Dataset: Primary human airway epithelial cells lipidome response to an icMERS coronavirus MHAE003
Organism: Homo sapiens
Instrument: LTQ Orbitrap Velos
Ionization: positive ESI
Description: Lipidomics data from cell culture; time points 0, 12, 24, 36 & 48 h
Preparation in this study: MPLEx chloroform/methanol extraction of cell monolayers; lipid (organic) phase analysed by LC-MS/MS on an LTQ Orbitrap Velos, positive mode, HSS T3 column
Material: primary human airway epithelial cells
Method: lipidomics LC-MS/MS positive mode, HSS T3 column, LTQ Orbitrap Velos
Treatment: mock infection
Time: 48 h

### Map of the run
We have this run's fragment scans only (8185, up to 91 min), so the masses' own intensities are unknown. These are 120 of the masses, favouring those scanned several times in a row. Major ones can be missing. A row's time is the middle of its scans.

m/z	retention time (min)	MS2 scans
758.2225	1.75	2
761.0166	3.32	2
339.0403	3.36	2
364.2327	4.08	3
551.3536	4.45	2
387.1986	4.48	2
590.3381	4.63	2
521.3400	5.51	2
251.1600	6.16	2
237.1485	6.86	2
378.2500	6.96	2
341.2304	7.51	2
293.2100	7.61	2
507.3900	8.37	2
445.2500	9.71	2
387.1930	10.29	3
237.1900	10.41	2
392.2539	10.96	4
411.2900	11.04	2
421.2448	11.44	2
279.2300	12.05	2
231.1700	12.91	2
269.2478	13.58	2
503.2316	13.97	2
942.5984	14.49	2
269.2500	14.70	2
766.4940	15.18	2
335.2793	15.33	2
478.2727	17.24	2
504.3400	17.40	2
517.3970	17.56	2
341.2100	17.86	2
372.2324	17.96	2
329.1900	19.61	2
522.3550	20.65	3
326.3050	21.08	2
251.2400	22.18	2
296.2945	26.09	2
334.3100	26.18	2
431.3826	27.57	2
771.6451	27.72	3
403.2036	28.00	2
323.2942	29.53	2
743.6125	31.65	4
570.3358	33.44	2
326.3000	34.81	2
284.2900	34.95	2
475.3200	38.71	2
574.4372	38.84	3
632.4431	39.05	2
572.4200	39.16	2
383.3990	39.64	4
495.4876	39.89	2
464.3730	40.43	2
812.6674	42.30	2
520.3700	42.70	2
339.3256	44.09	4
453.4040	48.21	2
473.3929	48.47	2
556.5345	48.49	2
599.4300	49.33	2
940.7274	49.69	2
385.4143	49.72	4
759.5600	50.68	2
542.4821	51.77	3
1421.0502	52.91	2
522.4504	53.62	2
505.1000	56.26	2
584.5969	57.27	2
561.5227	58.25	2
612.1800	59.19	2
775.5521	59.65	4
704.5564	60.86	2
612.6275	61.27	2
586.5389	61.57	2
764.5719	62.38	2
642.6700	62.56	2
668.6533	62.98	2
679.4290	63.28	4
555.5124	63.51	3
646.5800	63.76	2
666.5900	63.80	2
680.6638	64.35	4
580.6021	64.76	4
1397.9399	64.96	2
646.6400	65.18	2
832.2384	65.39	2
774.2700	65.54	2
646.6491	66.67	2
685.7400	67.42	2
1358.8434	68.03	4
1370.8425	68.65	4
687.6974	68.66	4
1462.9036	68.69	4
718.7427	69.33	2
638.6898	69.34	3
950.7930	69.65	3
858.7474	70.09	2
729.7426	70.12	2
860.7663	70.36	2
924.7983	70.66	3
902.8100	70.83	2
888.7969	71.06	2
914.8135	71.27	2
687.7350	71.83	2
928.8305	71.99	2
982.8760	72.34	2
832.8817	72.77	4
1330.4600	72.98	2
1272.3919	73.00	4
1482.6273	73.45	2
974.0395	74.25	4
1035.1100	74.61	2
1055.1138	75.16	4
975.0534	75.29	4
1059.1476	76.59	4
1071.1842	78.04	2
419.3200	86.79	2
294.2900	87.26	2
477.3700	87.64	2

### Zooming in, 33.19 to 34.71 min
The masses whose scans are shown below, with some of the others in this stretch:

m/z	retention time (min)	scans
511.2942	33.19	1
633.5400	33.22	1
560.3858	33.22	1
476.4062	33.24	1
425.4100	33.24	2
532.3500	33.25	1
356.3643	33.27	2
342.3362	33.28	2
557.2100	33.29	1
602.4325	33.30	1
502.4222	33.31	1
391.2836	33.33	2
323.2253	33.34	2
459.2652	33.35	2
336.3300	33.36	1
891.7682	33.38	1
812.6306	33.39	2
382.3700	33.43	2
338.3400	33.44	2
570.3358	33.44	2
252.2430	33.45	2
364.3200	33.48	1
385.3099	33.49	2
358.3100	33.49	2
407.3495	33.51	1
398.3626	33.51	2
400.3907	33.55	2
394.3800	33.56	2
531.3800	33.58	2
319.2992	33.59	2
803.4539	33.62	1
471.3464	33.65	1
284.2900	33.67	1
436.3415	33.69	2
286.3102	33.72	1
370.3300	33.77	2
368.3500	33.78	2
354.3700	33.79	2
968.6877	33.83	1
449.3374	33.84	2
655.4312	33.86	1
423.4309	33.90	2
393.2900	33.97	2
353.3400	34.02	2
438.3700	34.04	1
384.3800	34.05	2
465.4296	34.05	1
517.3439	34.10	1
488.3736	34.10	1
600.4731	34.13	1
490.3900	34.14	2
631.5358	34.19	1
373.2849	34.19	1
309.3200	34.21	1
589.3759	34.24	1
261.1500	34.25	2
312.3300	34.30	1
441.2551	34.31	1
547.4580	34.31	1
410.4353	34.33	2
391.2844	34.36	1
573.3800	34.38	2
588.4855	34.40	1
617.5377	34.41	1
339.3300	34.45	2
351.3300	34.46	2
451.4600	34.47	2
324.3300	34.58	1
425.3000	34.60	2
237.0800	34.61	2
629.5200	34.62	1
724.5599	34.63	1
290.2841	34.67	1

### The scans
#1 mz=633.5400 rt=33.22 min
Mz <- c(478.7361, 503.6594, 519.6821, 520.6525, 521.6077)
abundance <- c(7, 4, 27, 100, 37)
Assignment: Likely inorganic or metal-containing ion. Estimated probability 0.80.

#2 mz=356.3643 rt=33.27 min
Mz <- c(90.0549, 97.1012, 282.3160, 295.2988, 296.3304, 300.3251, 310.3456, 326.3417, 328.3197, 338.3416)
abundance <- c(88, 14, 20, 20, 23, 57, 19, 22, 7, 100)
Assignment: Fragments with one fitting formula: 97.1012 C7H13+, 90.0549 C3H8NO2+. No confident formula. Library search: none.

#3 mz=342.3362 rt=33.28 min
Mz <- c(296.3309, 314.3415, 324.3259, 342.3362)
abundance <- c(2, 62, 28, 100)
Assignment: Likely formula C21H43NO2 ([M+H]+, ion C21H44NO2+). Estimated probability 0.89.
Fragment ions:
- 314.3415 C20H44NO+ (loss of CO)
- 324.3259 C21H42NO+ (loss of H2O)
- 342.3362 precursor

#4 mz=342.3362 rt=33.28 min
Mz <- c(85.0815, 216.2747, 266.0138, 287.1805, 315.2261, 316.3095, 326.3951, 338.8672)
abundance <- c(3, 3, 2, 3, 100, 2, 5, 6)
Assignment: Ion formula C21H44NO2+; adduct and structure open. A better scan would help confirm this. Some main peaks are unassigned, so the spectrum may be mixed.

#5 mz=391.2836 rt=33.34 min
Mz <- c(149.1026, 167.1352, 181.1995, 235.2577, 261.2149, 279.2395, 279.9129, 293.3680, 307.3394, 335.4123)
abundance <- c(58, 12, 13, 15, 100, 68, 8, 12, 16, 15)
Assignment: Tentative composition C24H39O4+. Some main peaks are unassigned, so the spectrum may be mixed.

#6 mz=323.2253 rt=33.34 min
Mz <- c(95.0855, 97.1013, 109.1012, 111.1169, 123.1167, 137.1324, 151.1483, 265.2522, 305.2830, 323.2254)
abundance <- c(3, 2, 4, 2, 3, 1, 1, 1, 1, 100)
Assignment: Fragments with one fitting formula: 151.1483 C11H19+, 137.1324 C10H17+, 123.1167 C9H15+, 111.1169 C8H15+, 109.1012 C8H13+, 97.1013 C7H13+, 95.0855 C7H11+. Candidate ion formulas, none certain: C16H35O4S+ 0.41. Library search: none.

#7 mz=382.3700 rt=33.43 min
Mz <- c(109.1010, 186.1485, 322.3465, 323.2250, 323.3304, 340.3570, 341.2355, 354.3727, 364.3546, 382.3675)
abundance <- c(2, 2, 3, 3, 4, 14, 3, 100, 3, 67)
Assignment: Likely formula C24H47NO2 ([M+H]+, ion C24H48NO2+). Estimated probability 0.73.
Fragment ions:
- 323.3304 C22H43O+ (loss of C2H5NO)
- 340.3570 C22H46NO+ (loss of C2H2O)
- 354.3727 C23H48NO+ (loss of CO)
- 382.3675 precursor

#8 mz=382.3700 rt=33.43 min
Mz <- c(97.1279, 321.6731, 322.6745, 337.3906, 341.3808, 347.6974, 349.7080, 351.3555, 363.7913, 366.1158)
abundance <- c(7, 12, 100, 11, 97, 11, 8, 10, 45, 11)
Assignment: Tentative composition C24H48NO2+. A better scan would help confirm this. Some main peaks are unassigned, so the spectrum may be mixed.

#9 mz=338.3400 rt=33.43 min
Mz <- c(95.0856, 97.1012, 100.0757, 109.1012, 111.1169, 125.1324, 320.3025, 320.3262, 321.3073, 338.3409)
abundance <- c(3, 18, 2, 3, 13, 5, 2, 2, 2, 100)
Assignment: Likely formula C22H43NO ([M+H]+, ion C22H44NO+). Estimated probability 0.73.
Fragment ions:
- 95.0856 C7H11+
- 97.1012 C7H13+
- 100.0757 C5H10NO+
- 109.1012 C8H13+
- 111.1169 C8H15+
- 125.1324 C9H17+
- 338.3409 precursor

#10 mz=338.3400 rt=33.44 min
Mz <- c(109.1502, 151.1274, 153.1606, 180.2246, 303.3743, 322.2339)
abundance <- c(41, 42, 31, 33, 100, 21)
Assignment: Tentative composition C22H44NO+. A better scan would help confirm this. Some main peaks are unassigned, so the spectrum may be mixed.

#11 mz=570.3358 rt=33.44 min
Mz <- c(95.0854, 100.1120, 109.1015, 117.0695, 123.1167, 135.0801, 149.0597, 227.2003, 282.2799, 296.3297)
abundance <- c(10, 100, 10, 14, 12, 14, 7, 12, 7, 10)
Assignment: Fragments with one fitting formula: 123.1167 C9H15+, 117.0695 C9H9+, 109.1015 C8H13+, 100.1120 C6H14N+, 95.0854 C7H11+. No confident formula. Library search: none.

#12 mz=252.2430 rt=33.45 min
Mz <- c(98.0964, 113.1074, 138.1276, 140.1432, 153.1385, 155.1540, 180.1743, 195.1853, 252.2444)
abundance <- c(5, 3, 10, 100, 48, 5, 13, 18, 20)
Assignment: Likely formula C15H29N3 ([M+H]+, ion C15H30N3+). Estimated probability 0.98.
Fragment ions:
- 98.0964 C6H12N+
- 138.1276 C9H16N+
- 140.1432 C9H18N+
- 153.1385 C9H17N2+ (loss of C6H13N)
- 155.1540 C9H19N2+ (loss of C6H11N)
- 180.1743 C12H22N+ (loss of C3H8N2)
- 195.1853 C12H23N2+ (loss of C3H7N)
- 252.2444 precursor

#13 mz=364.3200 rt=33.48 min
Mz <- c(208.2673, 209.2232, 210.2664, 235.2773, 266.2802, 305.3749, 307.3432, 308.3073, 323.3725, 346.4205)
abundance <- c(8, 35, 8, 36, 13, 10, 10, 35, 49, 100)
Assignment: Tentative composition C23H42NO2+.

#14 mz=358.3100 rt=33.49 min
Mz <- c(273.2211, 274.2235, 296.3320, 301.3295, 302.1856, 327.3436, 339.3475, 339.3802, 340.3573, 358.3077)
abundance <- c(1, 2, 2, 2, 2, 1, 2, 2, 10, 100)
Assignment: No confident formula. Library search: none.

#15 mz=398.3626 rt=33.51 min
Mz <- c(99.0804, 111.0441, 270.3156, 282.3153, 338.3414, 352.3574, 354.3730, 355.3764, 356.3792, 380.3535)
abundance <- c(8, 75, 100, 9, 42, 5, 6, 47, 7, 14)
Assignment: Likely formula C24H47NO3 ([M+H]+, ion C24H48NO3+). Estimated probability 0.94.
Fragment ions:
- 99.0804 C6H11O+
- 111.0441 C6H7O2+
- 270.3156 C18H40N+
- 282.3153 C19H40N+
- 338.3414 C22H44NO+ (loss of C2H4O2)
- 352.3574 C23H46NO+ (loss of CH2O2)
- 354.3730 C23H48NO+ (loss of CO2)
- 380.3535 C24H46NO2+ (loss of H2O)
Candidates for C24H47NO3 [M+H]+, with the chance of each:
- 6-(octadecylamino)-6-oxohexanoic acid, CCCCCCCCCCCCCCCCCCNC(=O)CCCCC(=O)O 18%
- CCCCCCCCCCCCCCCCCCNC(CCC(C)=O)C(=O)O (in silico) 3%
- none of these 79%

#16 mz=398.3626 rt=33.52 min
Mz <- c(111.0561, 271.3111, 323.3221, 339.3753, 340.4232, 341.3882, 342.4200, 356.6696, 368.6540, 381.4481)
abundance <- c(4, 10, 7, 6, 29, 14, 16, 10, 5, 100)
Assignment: Ion formula C24H48NO3+; adduct and structure open. A better scan would help confirm this. Some main peaks are unassigned, so the spectrum may be mixed.

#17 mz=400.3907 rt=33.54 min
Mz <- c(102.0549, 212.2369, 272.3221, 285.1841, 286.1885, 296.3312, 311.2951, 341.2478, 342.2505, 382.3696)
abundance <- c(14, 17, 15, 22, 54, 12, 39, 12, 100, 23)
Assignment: Fragments with one fitting formula: 102.0549 C4H8NO2+. No confident formula. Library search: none.

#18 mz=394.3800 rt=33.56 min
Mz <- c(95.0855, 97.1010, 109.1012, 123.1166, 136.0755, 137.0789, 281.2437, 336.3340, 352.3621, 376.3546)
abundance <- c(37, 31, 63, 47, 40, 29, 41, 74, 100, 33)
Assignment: Fragments with one fitting formula: 123.1166 C9H15+, 109.1012 C8H13+, 97.1010 C7H13+, 95.0855 C7H11+. No confident formula. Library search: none.

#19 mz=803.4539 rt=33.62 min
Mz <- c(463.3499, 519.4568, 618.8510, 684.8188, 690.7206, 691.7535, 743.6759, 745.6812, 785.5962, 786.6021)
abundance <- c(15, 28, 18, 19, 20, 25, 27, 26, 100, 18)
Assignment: Tentative composition C42H68NaO13+.

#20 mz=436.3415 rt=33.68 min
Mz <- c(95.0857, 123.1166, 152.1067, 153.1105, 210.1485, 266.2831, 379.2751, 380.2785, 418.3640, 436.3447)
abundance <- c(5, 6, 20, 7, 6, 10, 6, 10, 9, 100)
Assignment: Tentative composition C26H46NO4+. Estimated probability 0.80.
Fragment ions:
- 95.0857 C7H11+
- 123.1166 C9H15+
- 152.1067 C9H14NO+
- 210.1485 C12H20NO2+
- 266.2831 C18H36N+
- 380.2785 C22H38NO4+ (loss of C4H8)
- 436.3447 precursor

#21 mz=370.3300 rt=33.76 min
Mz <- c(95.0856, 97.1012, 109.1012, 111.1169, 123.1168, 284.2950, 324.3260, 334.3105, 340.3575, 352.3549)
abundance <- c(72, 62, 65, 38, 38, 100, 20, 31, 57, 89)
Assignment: Likely formula C22H43NO3 ([M+H]+, ion C22H44NO3+). Estimated probability 0.81.
Fragment ions:
- 95.0856 C7H11+
- 97.1012 C7H13+
- 109.1012 C8H13+
- 111.1169 C8H15+
- 123.1168 C9H15+
- 284.2950 C18H38NO+ (loss of C4H6O2)
- 324.3260 C21H42NO+ (loss of CH2O2)
- 334.3105 C22H40NO+ (loss of 2 H2O)

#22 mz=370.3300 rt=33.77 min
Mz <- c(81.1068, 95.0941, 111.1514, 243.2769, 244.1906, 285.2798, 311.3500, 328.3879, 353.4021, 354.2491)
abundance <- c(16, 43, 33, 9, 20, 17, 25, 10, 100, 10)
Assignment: Tentative composition C22H44NO3+. A better scan would help confirm this. Some main peaks are unassigned, so the spectrum may be mixed.

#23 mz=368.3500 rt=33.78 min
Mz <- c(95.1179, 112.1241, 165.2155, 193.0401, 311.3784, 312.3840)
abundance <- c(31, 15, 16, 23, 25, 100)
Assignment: Tentative composition C23H46NO2+. A better scan would help confirm this. Some main peaks are unassigned, so the spectrum may be mixed.

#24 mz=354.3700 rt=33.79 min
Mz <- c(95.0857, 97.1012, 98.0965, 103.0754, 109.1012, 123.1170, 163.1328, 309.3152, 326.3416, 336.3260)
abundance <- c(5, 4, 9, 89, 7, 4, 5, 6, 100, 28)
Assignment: Fragments with one fitting formula: 109.1012 C8H13+, 98.0965 C6H12N+. No confident formula. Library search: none.

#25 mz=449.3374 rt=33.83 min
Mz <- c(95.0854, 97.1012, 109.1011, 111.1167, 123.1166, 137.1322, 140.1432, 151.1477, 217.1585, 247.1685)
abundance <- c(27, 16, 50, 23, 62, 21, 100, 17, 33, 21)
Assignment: Fragments with one fitting formula: 151.1477 C11H19+, 140.1432 C9H18N+, 137.1322 C10H17+, 123.1166 C9H15+, 111.1167 C8H15+, 109.1011 C8H13+, 97.1012 C7H13+, 95.0854 C7H11+. Candidate ion formulas, none certain: C26H45N2O4+ 0.41. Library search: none.

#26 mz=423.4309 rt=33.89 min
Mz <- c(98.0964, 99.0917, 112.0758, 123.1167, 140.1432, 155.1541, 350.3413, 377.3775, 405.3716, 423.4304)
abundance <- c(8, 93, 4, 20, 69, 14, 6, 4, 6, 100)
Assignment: [M+H]+ of C27H54N2O; a weak lead is N-(2,2,6,6-tetramethylpiperidin-4-yl)octadecanamide, CCCCCCCCCCCCCCCCCC(=O)NC1CC(C)(C)NC(C)(C)C1 or something close to it. Estimated probability 0.65.
Fragment ions:
- 98.0964 C6H12N+
- 99.0917 C5H11N2+
- 112.0758 C6H10NO+
- 123.1167 C9H15+
- 140.1432 C9H18N+
- 155.1541 C9H19N2+
- 350.3413 C23H44NO+ (loss of C4H11N)
- 377.3775 C26H49O+ (loss of CH6N2)
- 423.4304 precursor

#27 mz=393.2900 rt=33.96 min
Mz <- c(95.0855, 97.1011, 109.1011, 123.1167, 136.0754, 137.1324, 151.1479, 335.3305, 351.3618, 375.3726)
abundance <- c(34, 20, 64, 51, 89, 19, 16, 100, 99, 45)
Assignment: Fragments with one fitting formula: 151.1479 C11H19+, 137.1324 C10H17+, 123.1167 C9H15+, 109.1011 C8H13+, 97.1011 C7H13+, 95.0855 C7H11+. No confident formula. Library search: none.

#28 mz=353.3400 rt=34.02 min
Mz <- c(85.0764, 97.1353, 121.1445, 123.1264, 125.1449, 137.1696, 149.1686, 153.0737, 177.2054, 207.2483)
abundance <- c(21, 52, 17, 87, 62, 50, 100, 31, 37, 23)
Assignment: Ion formula C23H45O2+; adduct and structure open. A better scan would help confirm this. Some main peaks are unassigned, so the spectrum may be mixed.

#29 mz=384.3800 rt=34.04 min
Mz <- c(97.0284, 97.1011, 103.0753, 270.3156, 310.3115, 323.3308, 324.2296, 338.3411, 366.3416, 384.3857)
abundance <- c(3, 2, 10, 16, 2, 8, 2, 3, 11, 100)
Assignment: Tentative composition C24H50NO2+. A better scan would help confirm this. Estimated probability 0.63.
Fragment ions:
- 97.1011 C7H13+
- 103.0753 C5H11O2+
- 270.3156 C18H40N+
- 310.3115 C20H40NO+ (loss of C4H10O)
- 323.3308 C22H43O+ (loss of C2H7NO)
- 338.3411 C22H44NO+ (loss of C2H6O)
- 384.3857 precursor

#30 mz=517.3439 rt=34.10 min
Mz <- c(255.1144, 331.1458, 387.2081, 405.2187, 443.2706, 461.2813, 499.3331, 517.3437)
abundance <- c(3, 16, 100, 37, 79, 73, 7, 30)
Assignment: Neutral losses: C4H8 to 461.2813. Candidate ion formulas, none certain: C31H50O4P+ 0.28; C30H49N2O3S+ 0.23; C33H45N2O3+ 0.08. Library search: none.

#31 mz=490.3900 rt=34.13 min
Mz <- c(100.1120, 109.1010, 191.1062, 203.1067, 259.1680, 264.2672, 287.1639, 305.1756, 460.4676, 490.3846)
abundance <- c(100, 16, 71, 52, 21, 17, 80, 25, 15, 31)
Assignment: Fragments with one fitting formula: 109.1010 C8H13+, 100.1120 C6H14N+. No confident formula. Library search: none.

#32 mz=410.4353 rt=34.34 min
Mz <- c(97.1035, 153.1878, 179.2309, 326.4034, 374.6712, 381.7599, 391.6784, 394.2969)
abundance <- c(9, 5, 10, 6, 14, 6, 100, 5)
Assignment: Ion formula C27H56NO+; adduct and structure open. A better scan would help confirm this. Some main peaks are unassigned, so the spectrum may be mixed.

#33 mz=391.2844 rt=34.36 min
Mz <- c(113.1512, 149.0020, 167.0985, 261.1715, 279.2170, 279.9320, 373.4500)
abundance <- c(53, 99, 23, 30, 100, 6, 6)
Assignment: Tentative composition C24H39O4+. A better scan would help confirm this. Some main peaks are unassigned, so the spectrum may be mixed.

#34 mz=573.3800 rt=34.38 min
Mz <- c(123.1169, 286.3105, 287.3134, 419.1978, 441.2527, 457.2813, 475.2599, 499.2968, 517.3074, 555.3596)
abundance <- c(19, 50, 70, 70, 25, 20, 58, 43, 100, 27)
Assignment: Fragments with one fitting formula: 123.1169 C9H15+. No confident formula. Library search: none.

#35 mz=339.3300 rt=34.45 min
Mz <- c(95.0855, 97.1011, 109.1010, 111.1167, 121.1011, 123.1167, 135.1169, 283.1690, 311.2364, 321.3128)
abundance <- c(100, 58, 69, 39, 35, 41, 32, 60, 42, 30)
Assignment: Fragments with one fitting formula: 135.1169 C10H15+, 123.1167 C9H15+, 121.1011 C9H13+, 111.1167 C8H15+, 109.1010 C8H13+, 97.1011 C7H13+, 95.0855 C7H11+. No confident formula. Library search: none.

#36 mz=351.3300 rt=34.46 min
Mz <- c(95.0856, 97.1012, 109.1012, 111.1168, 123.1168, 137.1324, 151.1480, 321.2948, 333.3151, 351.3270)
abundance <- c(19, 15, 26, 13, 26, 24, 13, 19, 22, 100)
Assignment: Fragments with one fitting formula: 151.1480 C11H19+, 137.1324 C10H17+, 123.1168 C9H15+, 111.1168 C8H15+, 109.1012 C8H13+, 97.1012 C7H13+, 95.0856 C7H11+. No confident formula. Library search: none.

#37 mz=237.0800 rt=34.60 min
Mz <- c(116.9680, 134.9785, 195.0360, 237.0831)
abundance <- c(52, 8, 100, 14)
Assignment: Likely inorganic or metal-containing ion. Estimated probability 0.93.

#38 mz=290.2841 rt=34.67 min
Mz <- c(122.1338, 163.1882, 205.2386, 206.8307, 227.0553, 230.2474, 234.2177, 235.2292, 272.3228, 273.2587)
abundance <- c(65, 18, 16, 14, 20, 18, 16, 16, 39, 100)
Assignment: Ion formula C20H36N+; adduct and structure open. Some main peaks are unassigned, so the spectrum may be mixed.

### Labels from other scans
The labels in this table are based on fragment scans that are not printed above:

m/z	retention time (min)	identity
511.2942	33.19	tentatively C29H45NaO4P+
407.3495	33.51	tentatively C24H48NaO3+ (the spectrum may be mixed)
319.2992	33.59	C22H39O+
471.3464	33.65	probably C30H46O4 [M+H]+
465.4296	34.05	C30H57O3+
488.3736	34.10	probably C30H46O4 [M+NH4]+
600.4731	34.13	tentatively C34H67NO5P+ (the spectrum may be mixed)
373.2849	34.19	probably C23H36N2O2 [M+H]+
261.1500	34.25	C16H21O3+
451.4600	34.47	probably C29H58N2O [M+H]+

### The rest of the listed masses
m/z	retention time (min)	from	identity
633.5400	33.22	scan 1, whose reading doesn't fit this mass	unlabelled
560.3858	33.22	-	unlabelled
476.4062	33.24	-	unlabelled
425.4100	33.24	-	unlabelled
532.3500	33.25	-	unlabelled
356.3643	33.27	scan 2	unlabelled
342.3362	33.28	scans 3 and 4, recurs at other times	probably C21H43NO2 [M+H]+ (perhaps background, or a peak's tail)
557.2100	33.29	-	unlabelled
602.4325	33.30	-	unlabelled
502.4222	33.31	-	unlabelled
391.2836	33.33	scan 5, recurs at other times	tentatively C24H39O4+ (the spectrum may be mixed) (perhaps background, or a peak's tail)
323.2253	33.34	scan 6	unlabelled
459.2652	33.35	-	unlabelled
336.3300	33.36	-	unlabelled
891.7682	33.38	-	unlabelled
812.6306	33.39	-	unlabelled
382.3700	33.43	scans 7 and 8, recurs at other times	probably C24H47NO2 [M+H]+ (perhaps background, or a peak's tail)
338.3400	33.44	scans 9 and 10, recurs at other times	probably C22H43NO [M+H]+ (perhaps background, or a peak's tail)
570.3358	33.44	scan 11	unlabelled
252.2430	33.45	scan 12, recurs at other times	probably C15H29N3 [M+H]+ (perhaps background, or a peak's tail)
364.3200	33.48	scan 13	tentatively C23H42NO2+
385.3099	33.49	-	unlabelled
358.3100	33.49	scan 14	unlabelled
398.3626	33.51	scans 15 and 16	probably C24H47NO3 [M+H]+
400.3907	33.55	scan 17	unlabelled
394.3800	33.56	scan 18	unlabelled
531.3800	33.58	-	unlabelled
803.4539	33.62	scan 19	tentatively C42H68NaO13+
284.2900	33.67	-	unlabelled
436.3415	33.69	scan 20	tentatively C26H46NO4+
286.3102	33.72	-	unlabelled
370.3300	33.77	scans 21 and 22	probably C22H43NO3 [M+H]+
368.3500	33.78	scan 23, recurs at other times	tentatively C23H46NO2+ (the spectrum may be mixed) (perhaps background, or a peak's tail)
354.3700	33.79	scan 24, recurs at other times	unlabelled (perhaps background, or a peak's tail)
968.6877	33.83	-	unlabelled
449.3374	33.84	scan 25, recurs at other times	unlabelled (perhaps background, or a peak's tail)
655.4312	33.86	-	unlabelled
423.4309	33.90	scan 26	tentatively N-(2,2,6,6-tetramethylpiperidin-4-yl)octadecanamide or an isomer, C27H54N2O [M+H]+, usually a lab contaminant
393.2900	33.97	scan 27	unlabelled
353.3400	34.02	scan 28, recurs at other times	probably C23H45O2+ (the spectrum may be mixed) (perhaps background, or a peak's tail)
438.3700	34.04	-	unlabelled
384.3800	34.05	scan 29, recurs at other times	tentatively C24H50NO2+ (perhaps background, or a peak's tail)
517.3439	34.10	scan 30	unlabelled
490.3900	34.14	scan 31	unlabelled
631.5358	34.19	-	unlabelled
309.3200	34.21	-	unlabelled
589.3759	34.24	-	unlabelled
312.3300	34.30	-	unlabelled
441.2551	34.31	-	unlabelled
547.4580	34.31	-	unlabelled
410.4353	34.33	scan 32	probably C27H56NO+ (the spectrum may be mixed)
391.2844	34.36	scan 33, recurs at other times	tentatively C24H39O4+ (the spectrum may be mixed) (perhaps background, or a peak's tail)
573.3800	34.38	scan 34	unlabelled
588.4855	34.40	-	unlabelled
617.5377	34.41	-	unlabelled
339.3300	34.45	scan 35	unlabelled
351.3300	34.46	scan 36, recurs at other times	unlabelled (perhaps background, or a peak's tail)
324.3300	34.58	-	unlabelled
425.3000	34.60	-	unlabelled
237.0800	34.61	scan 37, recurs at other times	probably an inorganic or metal-containing ion (perhaps background, or a peak's tail)
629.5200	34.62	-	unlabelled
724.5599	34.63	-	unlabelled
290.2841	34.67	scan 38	probably C20H36N+ (the spectrum may be mixed)